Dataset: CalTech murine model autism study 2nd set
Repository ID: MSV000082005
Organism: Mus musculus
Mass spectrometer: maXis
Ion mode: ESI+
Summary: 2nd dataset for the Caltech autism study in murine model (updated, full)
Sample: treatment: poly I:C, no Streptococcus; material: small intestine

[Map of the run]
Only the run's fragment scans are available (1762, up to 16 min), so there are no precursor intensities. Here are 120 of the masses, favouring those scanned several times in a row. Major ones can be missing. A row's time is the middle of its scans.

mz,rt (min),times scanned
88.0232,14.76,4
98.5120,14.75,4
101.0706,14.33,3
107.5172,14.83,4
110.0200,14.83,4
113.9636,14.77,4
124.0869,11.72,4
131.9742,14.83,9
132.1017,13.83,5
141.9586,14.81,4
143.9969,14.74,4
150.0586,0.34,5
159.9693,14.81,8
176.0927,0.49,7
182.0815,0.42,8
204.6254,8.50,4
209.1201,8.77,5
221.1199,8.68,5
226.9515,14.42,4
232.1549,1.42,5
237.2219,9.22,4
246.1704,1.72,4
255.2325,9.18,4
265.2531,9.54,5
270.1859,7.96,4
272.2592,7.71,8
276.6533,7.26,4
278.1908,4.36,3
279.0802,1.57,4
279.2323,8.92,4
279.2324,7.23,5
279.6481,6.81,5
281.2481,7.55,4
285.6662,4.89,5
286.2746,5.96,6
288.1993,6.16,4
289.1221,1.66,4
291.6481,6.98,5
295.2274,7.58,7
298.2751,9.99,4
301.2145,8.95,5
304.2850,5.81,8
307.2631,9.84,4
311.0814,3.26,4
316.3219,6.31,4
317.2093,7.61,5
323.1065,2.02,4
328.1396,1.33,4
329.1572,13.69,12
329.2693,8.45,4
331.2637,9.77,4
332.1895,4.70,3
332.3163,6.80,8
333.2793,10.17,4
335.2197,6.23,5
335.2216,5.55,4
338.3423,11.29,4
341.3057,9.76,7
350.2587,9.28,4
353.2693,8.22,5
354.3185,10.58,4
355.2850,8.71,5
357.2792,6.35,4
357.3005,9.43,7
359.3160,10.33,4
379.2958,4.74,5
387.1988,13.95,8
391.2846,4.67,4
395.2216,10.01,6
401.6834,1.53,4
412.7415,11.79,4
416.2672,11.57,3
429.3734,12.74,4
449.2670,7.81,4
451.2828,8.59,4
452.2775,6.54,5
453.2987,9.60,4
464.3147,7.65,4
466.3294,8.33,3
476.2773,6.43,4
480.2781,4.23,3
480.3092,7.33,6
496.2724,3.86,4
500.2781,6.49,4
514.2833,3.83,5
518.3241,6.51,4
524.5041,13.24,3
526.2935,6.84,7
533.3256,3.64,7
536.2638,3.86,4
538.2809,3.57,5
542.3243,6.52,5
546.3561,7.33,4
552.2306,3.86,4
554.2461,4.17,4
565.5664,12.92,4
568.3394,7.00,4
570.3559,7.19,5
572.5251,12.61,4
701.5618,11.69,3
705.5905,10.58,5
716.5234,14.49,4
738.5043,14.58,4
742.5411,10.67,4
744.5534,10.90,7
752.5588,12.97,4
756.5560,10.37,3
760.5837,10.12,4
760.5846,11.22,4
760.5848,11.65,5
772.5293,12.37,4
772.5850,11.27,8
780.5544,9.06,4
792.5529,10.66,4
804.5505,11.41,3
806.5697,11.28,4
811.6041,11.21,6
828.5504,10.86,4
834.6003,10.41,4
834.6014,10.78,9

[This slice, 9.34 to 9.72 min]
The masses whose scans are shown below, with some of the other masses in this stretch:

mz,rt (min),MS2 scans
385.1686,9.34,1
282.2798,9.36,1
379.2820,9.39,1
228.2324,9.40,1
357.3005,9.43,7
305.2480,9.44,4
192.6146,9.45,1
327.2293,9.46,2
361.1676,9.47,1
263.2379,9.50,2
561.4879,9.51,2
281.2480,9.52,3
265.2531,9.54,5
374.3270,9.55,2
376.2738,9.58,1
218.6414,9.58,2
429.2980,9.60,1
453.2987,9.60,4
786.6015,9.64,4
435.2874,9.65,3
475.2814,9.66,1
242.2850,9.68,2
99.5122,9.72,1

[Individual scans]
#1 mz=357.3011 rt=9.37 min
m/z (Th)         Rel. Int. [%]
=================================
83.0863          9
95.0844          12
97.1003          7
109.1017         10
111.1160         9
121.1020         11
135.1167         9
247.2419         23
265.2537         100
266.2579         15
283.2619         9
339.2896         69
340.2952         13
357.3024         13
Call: Likely formula C21H40O4 ([M+H]+, ion C21H41O4+). (p = 0.98). Class: Glycerolipids.
Peak assignments: 83.0863 = C6H11+; 97.1003 = C7H13+; 109.1017 = C8H13+; 111.1160 = C8H15+; 121.1020 = C9H13+; 135.1167 = C10H15+; 247.2419 = C18H31+; 265.2537 = C18H33O+ (loss of C3H8O3); 339.2896 = C21H39O3+ (loss of H2O); 357.3024 = C21H41O4+ (precursor)

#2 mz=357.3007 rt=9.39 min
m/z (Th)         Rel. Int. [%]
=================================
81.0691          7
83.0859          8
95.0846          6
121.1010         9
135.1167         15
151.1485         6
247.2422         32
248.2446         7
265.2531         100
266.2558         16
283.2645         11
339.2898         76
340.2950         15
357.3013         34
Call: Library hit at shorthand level: MG 18:1 | C21H40O4 | [M+H]+. (monoacylglycerol).
Peak assignments: 81.0691 = C6H9+; 83.0859 = C6H11+; 95.0846 = C7H11+; 121.1010 = C9H13+; 135.1167 = C10H15+; 151.1485 = C11H19+; 247.2422 = C18H31+; 265.2531 = C18H33O+ (loss of C3H8O3); 339.2898 = C21H39O3+ (loss of H2O); 357.3013 = C21H41O4+ (precursor)

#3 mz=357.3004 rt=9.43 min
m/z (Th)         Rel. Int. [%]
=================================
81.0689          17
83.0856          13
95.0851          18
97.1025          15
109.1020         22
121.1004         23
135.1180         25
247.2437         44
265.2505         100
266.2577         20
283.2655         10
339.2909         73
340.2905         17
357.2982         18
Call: Ion formula C21H41O4+; adduct and structure open. A better scan would help confirm this.

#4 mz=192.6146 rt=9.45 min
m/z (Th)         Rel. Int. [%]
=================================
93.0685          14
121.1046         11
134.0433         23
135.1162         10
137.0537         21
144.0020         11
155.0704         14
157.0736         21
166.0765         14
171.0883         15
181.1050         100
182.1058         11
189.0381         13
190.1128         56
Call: No formula scored well. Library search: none.

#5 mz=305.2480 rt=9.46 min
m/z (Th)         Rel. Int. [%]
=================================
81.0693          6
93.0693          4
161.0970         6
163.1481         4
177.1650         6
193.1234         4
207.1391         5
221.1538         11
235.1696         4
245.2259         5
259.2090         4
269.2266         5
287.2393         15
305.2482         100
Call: Likely formula C20H32O2 ([M+H]+, ion C20H33O2+).

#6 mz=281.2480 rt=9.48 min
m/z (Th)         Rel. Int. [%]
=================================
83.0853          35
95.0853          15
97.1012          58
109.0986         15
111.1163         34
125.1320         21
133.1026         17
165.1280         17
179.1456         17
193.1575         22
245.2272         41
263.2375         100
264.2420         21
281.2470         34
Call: Likely formula C18H32O2 ([M+H]+, ion C18H33O2+). (p = 0.83).
Peak assignments: 83.0853 = C6H11+; 95.0853 = C7H11+; 97.1012 = C7H13+; 111.1163 = C8H15+; 125.1320 = C9H17+; 165.1280 = C11H17O+; 245.2272 = C18H29+ (loss of 2 H2O); 263.2375 = C18H31O+ (loss of H2O); 281.2470 = C18H33O2+ (precursor)

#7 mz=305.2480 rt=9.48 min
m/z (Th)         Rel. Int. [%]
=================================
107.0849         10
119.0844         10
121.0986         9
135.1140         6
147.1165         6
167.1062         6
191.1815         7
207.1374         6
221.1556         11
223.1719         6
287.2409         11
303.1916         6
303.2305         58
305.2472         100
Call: Ion formula C20H33O2+; adduct and structure open.

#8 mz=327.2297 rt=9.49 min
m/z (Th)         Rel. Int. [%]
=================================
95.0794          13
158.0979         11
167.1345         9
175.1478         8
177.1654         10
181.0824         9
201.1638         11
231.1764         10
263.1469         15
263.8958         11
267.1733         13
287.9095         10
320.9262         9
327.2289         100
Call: Comes out with scan 5, and together they fit one molecule, C20H32O2, as [M+H]+ there and [M+Na]+ here. That would make the ion C20H32NaO2+.

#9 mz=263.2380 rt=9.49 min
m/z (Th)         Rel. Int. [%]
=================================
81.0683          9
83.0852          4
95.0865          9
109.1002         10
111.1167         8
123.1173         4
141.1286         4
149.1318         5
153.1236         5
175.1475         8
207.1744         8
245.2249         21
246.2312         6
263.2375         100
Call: Comes out with scan 6, and together they fit one molecule, C18H32O2, as [M+H]+ there and [M+H-H2O]+ here. The ion is then C18H31O+.

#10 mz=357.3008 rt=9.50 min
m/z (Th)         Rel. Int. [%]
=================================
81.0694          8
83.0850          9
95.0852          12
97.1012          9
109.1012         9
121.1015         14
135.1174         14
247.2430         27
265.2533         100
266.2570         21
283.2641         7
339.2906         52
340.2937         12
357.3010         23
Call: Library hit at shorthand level: MG 18:1 | C21H40O4 | [M+H]+. Compound class: monoacylglycerol.
Peak assignments: 81.0694 = C6H9+; 83.0850 = C6H11+; 95.0852 = C7H11+; 97.1012 = C7H13+; 109.1012 = C8H13+; 121.1015 = C9H13+; 135.1174 = C10H15+; 247.2430 = C18H31+; 265.2533 = C18H33O+ (loss of C3H8O3); 283.2641 = C18H35O2+ (loss of C3H6O2); 339.2906 = C21H39O3+ (loss of H2O); 357.3010 = C21H41O4+ (precursor)

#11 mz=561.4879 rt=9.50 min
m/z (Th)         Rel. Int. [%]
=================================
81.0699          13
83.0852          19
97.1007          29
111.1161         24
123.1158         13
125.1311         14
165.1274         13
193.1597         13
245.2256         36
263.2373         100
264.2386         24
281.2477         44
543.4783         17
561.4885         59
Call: Elutes with scan 6, and together they fit one molecule, C18H32O2, as [M+H]+ there and [2M+H]+ here. That would make the ion C36H65O4+.
Peak assignments: 81.0699 = C6H9+; 83.0852 = C6H11+; 97.1007 = C7H13+; 111.1161 = C8H15+; 165.1274 = C11H17O+; 193.1597 = C13H21O+; 245.2256 = C18H29+; 263.2373 = C18H31O+; 281.2477 = C18H33O2+; 543.4783 = C36H63O3+ (loss of H2O); 561.4885 = C36H65O4+ (precursor)

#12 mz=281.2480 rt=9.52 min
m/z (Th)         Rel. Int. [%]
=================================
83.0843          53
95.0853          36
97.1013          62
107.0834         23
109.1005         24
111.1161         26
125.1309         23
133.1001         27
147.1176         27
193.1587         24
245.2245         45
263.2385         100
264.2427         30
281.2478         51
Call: Ion formula C18H33O2+; adduct and structure open. A better scan would help confirm this.

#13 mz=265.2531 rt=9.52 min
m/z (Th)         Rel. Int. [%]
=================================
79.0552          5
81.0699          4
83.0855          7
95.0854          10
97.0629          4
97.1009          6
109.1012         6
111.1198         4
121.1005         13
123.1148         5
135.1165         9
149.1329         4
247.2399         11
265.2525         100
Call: Ion formula C18H33O+; adduct and structure open. (p = 1.00). Class: Fatty Acyls. May be an in-source fragment.
Peak assignments: 79.0552 = C6H7+; 81.0699 = C6H9+; 83.0855 = C6H11+; 95.0854 = C7H11+; 97.1009 = C7H13+; 109.1012 = C8H13+; 121.1005 = C9H13+; 135.1165 = C10H15+; 149.1329 = C11H17+; 265.2525 = C18H33O+ (precursor)

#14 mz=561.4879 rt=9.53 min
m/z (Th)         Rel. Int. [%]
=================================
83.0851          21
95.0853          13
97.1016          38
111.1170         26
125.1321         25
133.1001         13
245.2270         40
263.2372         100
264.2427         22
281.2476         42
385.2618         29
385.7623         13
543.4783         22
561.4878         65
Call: Appears at about the same time as scan 6, and together they fit one molecule, C18H32O2, as [M+H]+ there and [2M+H]+ here. The ion is then C36H65O4+.
Peak assignments: 83.0851 = C6H11+; 95.0853 = C7H11+; 97.1016 = C7H13+; 111.1170 = C8H15+; 125.1321 = C9H17+; 245.2270 = C18H29+; 263.2372 = C18H31O+; 281.2476 = C18H33O2+; 543.4783 = C36H63O3+ (loss of H2O); 561.4878 = C36H65O4+ (precursor)

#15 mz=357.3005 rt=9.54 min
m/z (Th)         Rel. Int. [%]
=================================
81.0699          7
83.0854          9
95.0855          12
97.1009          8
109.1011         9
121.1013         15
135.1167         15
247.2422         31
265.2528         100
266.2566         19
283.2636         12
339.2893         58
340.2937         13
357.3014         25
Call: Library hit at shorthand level: MG 18:1 | C21H40O4 | [M+H]+.
Peak assignments: 81.0699 = C6H9+; 83.0854 = C6H11+; 95.0855 = C7H11+; 97.1009 = C7H13+; 109.1011 = C8H13+; 121.1013 = C9H13+; 135.1167 = C10H15+; 247.2422 = C18H31+; 265.2528 = C18H33O+ (loss of C3H8O3); 283.2636 = C18H35O2+ (loss of C3H6O2); 339.2893 = C21H39O3+ (loss of H2O); 357.3014 = C21H41O4+ (precursor)

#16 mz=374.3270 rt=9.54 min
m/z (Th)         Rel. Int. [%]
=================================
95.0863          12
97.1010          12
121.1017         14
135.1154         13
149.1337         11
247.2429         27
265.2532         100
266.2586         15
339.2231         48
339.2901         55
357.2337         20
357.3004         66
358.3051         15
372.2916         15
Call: Lipid MG 18:1 (C21H40O4, [M+NH4]+); chains and positions are not fixed. (p = 0.91).
Peak assignments: 95.0863 = C7H11+; 97.1010 = C7H13+; 121.1017 = C9H13+; 247.2429 = C18H31+; 265.2532 = C18H33O+; 339.2901 = C21H39O3+ (loss of H2O + NH3); 357.3004 = C21H41O4+ (loss of NH3)

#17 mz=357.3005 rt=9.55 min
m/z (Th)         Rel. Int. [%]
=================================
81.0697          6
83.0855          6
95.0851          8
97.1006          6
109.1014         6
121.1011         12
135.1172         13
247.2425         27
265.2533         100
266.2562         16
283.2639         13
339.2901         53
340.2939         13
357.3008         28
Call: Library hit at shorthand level: MG 18:1 | C21H40O4 | [M+H]+. Compound class: monoacylglycerol.
Peak assignments: 81.0697 = C6H9+; 83.0855 = C6H11+; 95.0851 = C7H11+; 97.1006 = C7H13+; 109.1014 = C8H13+; 121.1011 = C9H13+; 135.1172 = C10H15+; 247.2425 = C18H31+; 265.2533 = C18H33O+ (loss of C3H8O3); 283.2639 = C18H35O2+ (loss of C3H6O2); 339.2901 = C21H39O3+ (loss of H2O); 357.3008 = C21H41O4+ (precursor)

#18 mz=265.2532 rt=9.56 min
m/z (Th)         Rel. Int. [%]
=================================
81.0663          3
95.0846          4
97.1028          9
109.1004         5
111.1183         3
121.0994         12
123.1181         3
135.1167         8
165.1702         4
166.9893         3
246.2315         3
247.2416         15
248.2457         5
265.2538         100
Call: Ion formula C18H33O+; adduct and structure open. A better scan would help confirm this.

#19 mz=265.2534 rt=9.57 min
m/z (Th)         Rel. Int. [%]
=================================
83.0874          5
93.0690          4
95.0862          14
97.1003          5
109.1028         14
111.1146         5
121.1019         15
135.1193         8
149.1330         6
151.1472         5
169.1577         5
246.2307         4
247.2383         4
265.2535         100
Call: Ion formula C18H33O+; adduct and structure open. May be an in-source fragment.

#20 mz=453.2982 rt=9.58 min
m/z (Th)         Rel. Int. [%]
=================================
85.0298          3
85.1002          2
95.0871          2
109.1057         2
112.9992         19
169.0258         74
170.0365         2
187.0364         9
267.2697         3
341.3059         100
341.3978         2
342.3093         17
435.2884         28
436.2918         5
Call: Likely formula C22H45O7P ([M+H]+, ion C22H46O7P+). (p = 0.96). Class: Glycerophospholipids.
Structure candidates for C22H45O7P [M+H]+, most likely first: CCCCCCCCCCCCCCCCCC(=O)OCC(O)COP(=O)(O)OC 0.54; CCCCCCCCCCCCCCCCCC(=O)OC(CO)COP(=O)(O)OC (in silico) 0.03; other 0.43
Peak assignments: 112.9992 = CH6O4P+; 169.0258 = C4H10O5P+; 187.0364 = C4H12O6P+; 341.3059 = C21H41O3+; 435.2884 = C22H44O6P+ (loss of H2O)

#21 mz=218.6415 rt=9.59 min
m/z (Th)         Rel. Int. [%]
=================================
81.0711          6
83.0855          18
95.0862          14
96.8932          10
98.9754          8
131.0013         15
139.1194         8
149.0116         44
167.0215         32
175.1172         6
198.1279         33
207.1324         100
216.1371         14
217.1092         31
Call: No formula scored well. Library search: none.

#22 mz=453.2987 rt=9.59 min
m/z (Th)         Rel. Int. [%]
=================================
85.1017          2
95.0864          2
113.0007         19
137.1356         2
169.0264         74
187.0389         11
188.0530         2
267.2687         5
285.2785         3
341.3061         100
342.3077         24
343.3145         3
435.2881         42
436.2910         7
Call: Likely formula C22H45O7P ([M+H]+, ion C22H46O7P+). (p = 0.96). Class: Glycerophospholipids.
Structure candidates for C22H45O7P [M+H]+, most likely first: CCCCCCCCCCCCCCCCCC(=O)OCC(O)COP(=O)(O)OC 0.54; CCCCCCCCCCCCCCCCCC(=O)OC(CO)COP(=O)(O)OC (in silico) 0.03; other 0.43
Peak assignments: 113.0007 = CH6O4P+; 169.0264 = C4H10O5P+; 267.2687 = C18H35O+; 341.3061 = C21H41O3+; 435.2881 = C22H44O6P+ (loss of H2O)

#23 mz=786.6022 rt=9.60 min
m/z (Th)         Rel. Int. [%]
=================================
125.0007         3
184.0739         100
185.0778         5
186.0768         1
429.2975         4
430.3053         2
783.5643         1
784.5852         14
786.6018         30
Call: phosphatidylcholine; PC 36:2; C44H84NO8P; [M+H]+.
Peak assignments: 184.0739 = C5H15NO4P+; 429.2975 = C20H46O7P+; 786.6018 = C44H85NO8P+ (precursor)

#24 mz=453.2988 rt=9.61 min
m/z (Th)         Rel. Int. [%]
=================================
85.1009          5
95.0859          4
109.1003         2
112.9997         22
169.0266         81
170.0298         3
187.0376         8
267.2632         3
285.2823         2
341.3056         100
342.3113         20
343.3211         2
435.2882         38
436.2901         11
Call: Likely formula C22H45O7P ([M+H]+, ion C22H46O7P+). (p = 0.96). Class: Glycerophospholipids.
Structure candidates for C22H45O7P [M+H]+, most likely first: CCCCCCCCCCCCCCCCCC(=O)OCC(O)COP(=O)(O)OC 0.54; CCCCCCCCCCCCCCCCCC(=O)OC(CO)COP(=O)(O)OC (in silico) 0.03; other 0.43
Peak assignments: 85.1009 = C6H13+; 112.9997 = CH6O4P+; 169.0266 = C4H10O5P+; 187.0376 = C4H12O6P+; 341.3056 = C21H41O3+; 435.2882 = C22H44O6P+ (loss of H2O)

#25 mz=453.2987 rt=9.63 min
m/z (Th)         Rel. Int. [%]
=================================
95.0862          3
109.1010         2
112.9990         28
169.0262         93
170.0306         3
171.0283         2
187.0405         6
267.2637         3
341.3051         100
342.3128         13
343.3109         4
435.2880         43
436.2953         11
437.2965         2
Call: Likely formula C22H45O7P ([M+H]+, ion C22H46O7P+). (p = 0.97). Class: Glycerophospholipids.
Structure candidates for C22H45O7P [M+H]+, most likely first: CCCCCCCCCCCCCCCCCC(=O)OCC(O)COP(=O)(O)OC 0.54; CCCCCCCCCCCCCCCCCC(=O)OC(CO)COP(=O)(O)OC (in silico) 0.03; other 0.43
Peak assignments: 112.9990 = CH6O4P+; 169.0262 = C4H10O5P+; 341.3051 = C21H41O3+; 435.2880 = C22H44O6P+ (loss of H2O)

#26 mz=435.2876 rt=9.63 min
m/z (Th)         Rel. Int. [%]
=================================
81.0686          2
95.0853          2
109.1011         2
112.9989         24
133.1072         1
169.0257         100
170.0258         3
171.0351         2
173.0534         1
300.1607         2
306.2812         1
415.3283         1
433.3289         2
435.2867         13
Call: Appears at about the same time as scan 20, and together they fit one molecule, C22H45O7P, as [M+H]+ there and [M+H-H2O]+ here. So this ion is probably C22H44O6P+.
Peak assignments: 112.9989 = CH6O4P+; 169.0257 = C4H10O5P+; 435.2867 = C22H44O6P+ (precursor)

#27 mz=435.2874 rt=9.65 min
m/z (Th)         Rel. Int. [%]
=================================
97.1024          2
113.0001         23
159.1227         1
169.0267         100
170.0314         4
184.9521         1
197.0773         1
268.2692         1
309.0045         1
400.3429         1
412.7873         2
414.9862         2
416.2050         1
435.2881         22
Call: Comes out with scan 20, and together they fit one molecule, C22H45O7P, as [M+H]+ there and [M+H-H2O]+ here. That would make the ion C22H44O6P+.
Peak assignments: 113.0001 = CH6O4P+; 169.0267 = C4H10O5P+; 435.2881 = C22H44O6P+ (precursor)

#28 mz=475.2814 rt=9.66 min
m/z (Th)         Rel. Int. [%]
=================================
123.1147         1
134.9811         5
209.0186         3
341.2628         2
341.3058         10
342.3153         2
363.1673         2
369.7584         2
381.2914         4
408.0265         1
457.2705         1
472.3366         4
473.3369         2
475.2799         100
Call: Comes out with scan 20, and together they fit one molecule, C22H45O7P, as [M+H]+ there and [M+Na]+ here. Without that clue: Precursor loses H2O to 457.2705. No formula scored well. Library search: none.

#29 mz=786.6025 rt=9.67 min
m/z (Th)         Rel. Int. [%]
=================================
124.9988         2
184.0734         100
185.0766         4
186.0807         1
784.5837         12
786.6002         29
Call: [M+H]+ of PC 36:2, C44H84NO8P (rule-based lipid annotation).
Peak assignments: 184.0734 = C5H15NO4P+; 786.6002 = C44H85NO8P+ (precursor)

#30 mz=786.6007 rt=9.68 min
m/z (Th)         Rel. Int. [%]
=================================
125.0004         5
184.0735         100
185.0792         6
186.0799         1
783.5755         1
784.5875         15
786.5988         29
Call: PC 36:2, C44H84NO8P, [M+H]+; phosphatidylcholine by its class-specific fragments.
Peak assignments: 125.0004 = C2H6O4P+; 184.0735 = C5H15NO4P+; 786.5988 = C44H85NO8P+ (precursor)

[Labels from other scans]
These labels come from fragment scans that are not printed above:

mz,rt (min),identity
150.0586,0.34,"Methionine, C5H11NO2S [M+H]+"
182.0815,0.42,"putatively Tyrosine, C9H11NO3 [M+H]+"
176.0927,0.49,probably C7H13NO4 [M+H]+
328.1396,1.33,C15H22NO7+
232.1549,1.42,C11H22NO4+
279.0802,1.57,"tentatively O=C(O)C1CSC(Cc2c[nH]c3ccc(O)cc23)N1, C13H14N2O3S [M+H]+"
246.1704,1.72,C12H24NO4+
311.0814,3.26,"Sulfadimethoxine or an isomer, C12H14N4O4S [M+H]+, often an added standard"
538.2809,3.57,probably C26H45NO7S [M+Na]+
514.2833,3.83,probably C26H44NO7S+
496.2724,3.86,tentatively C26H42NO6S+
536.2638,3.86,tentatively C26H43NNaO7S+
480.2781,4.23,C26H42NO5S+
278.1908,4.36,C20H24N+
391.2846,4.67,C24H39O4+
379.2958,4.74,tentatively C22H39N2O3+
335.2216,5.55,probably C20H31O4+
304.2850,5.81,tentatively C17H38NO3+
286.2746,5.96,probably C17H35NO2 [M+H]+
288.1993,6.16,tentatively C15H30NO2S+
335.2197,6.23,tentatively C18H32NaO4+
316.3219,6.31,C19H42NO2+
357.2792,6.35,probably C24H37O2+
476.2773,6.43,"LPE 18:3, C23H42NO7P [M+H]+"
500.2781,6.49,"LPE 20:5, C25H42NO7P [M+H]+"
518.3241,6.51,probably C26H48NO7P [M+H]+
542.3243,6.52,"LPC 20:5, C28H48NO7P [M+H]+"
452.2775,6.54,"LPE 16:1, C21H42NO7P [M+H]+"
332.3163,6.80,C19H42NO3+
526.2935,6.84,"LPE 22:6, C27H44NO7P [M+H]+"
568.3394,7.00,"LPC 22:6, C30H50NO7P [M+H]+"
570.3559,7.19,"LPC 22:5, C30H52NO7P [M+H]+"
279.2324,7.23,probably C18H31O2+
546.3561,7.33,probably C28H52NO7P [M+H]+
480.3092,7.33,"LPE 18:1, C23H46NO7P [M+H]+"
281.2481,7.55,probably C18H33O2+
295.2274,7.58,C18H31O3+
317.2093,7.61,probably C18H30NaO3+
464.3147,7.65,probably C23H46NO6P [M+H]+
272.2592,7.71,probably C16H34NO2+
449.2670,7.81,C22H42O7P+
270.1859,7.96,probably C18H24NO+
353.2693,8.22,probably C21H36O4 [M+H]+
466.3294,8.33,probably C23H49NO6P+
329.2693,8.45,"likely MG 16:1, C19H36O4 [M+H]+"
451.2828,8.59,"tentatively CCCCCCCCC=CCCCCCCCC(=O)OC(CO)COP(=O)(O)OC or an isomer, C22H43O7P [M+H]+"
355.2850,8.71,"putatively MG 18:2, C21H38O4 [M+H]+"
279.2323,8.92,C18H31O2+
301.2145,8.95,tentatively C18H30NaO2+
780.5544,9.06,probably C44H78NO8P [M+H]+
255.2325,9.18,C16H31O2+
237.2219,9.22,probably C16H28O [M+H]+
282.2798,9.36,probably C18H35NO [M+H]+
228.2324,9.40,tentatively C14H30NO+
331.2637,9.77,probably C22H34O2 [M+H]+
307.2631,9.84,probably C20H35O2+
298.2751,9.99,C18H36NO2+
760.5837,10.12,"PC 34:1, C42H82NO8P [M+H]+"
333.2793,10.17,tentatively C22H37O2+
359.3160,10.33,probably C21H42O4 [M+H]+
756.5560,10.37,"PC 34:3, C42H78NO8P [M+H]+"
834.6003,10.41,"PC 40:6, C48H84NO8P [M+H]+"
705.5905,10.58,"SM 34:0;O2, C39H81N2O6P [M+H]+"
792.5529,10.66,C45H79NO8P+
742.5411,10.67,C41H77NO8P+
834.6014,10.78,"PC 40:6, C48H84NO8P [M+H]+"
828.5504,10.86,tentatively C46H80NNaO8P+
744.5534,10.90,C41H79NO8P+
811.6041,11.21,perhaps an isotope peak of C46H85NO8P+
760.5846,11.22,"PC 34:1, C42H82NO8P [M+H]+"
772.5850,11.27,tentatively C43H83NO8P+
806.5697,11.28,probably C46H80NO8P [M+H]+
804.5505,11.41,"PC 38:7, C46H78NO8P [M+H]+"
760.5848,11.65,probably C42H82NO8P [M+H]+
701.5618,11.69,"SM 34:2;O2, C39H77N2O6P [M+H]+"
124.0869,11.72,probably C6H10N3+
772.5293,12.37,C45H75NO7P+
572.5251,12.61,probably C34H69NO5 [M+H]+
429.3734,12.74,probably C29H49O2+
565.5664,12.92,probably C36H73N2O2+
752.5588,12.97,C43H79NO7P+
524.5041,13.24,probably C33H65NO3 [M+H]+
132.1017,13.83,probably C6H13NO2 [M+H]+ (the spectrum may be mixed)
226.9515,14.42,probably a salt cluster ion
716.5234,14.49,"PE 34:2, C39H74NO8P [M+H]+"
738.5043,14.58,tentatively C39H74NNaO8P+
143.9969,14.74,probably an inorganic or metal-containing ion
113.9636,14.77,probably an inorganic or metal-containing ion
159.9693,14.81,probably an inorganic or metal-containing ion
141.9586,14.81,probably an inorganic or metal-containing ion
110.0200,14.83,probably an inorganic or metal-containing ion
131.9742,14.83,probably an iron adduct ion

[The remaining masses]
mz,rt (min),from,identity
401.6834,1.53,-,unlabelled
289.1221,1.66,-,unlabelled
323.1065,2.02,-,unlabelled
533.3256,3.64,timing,probably [M+NH4]+ of the molecule that gives 538.2809 (C26H45NO7S)
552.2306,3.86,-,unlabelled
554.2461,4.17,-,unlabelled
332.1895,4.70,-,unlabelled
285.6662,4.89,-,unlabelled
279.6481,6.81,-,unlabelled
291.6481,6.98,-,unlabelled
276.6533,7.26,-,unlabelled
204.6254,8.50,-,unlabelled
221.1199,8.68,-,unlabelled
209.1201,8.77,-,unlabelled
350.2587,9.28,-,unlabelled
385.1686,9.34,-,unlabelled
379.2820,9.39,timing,probably [M+Na]+ of the molecule that gives 357.3005 (putatively MG 18:1)
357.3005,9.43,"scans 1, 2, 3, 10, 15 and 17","putatively MG 18:1, C21H40O4 [M+H]+"
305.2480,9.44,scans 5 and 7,probably C20H32O2 [M+H]+
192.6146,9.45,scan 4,unlabelled
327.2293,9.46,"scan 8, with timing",probably [M+Na]+ of the molecule that gives 305.2480 (C20H32O2)
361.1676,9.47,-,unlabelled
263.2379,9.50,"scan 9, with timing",probably [M+H-H2O]+ of the molecule that gives 281.2480 (C18H32O2)
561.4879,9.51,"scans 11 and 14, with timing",probably [2M+H]+ of the molecule that gives 281.2480 (C18H32O2)
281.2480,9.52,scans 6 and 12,probably C18H32O2 [M+H]+
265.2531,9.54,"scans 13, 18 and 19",C18H33O+
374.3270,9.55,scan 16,"MG 18:1, C21H40O4 [M+NH4]+"
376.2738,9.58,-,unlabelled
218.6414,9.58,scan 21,unlabelled
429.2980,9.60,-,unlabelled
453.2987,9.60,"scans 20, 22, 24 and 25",probably C22H45O7P [M+H]+
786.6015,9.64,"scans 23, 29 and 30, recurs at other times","PC 36:2, C44H84NO8P [M+H]+ (perhaps background, or a peak's tail)"
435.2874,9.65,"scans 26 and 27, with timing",probably [M+H-H2O]+ of the molecule that gives 453.2987 (C22H45O7P)
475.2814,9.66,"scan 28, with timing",probably [M+Na]+ of the molecule that gives 453.2987 (C22H45O7P)
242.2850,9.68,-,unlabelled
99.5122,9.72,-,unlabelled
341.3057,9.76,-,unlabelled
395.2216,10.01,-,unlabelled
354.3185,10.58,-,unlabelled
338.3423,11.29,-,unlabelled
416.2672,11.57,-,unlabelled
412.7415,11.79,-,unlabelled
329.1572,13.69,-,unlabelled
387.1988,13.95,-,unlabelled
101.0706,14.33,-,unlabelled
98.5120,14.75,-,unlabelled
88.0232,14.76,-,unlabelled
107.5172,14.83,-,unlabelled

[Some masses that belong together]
- At 3.57 min, 2 masses probably come from one molecule, C26H45NO7S: 538.2809 [M+Na]+ and 533.3256 [M+NH4]+.
- At 9.43 min, 2 masses probably come from one molecule, putatively MG 18:1 (C21H40O4): 357.3005 [M+H]+ and 379.2820 [M+Na]+.
- At 9.44 min, 2 masses probably come from one molecule, C20H32O2: 305.2480 [M+H]+ and 327.2293 [M+Na]+.
- At 9.52 min, 3 masses probably come from one molecule, C18H32O2: 281.2480 [M+H]+, 263.2379 [M+H-H2O]+ and 561.4879 [2M+H]+.
- At 9.60 min, 3 masses probably come from one molecule, C22H45O7P: 453.2987 [M+H]+, 475.2814 [M+Na]+ and 435.2874 [M+H-H2O]+.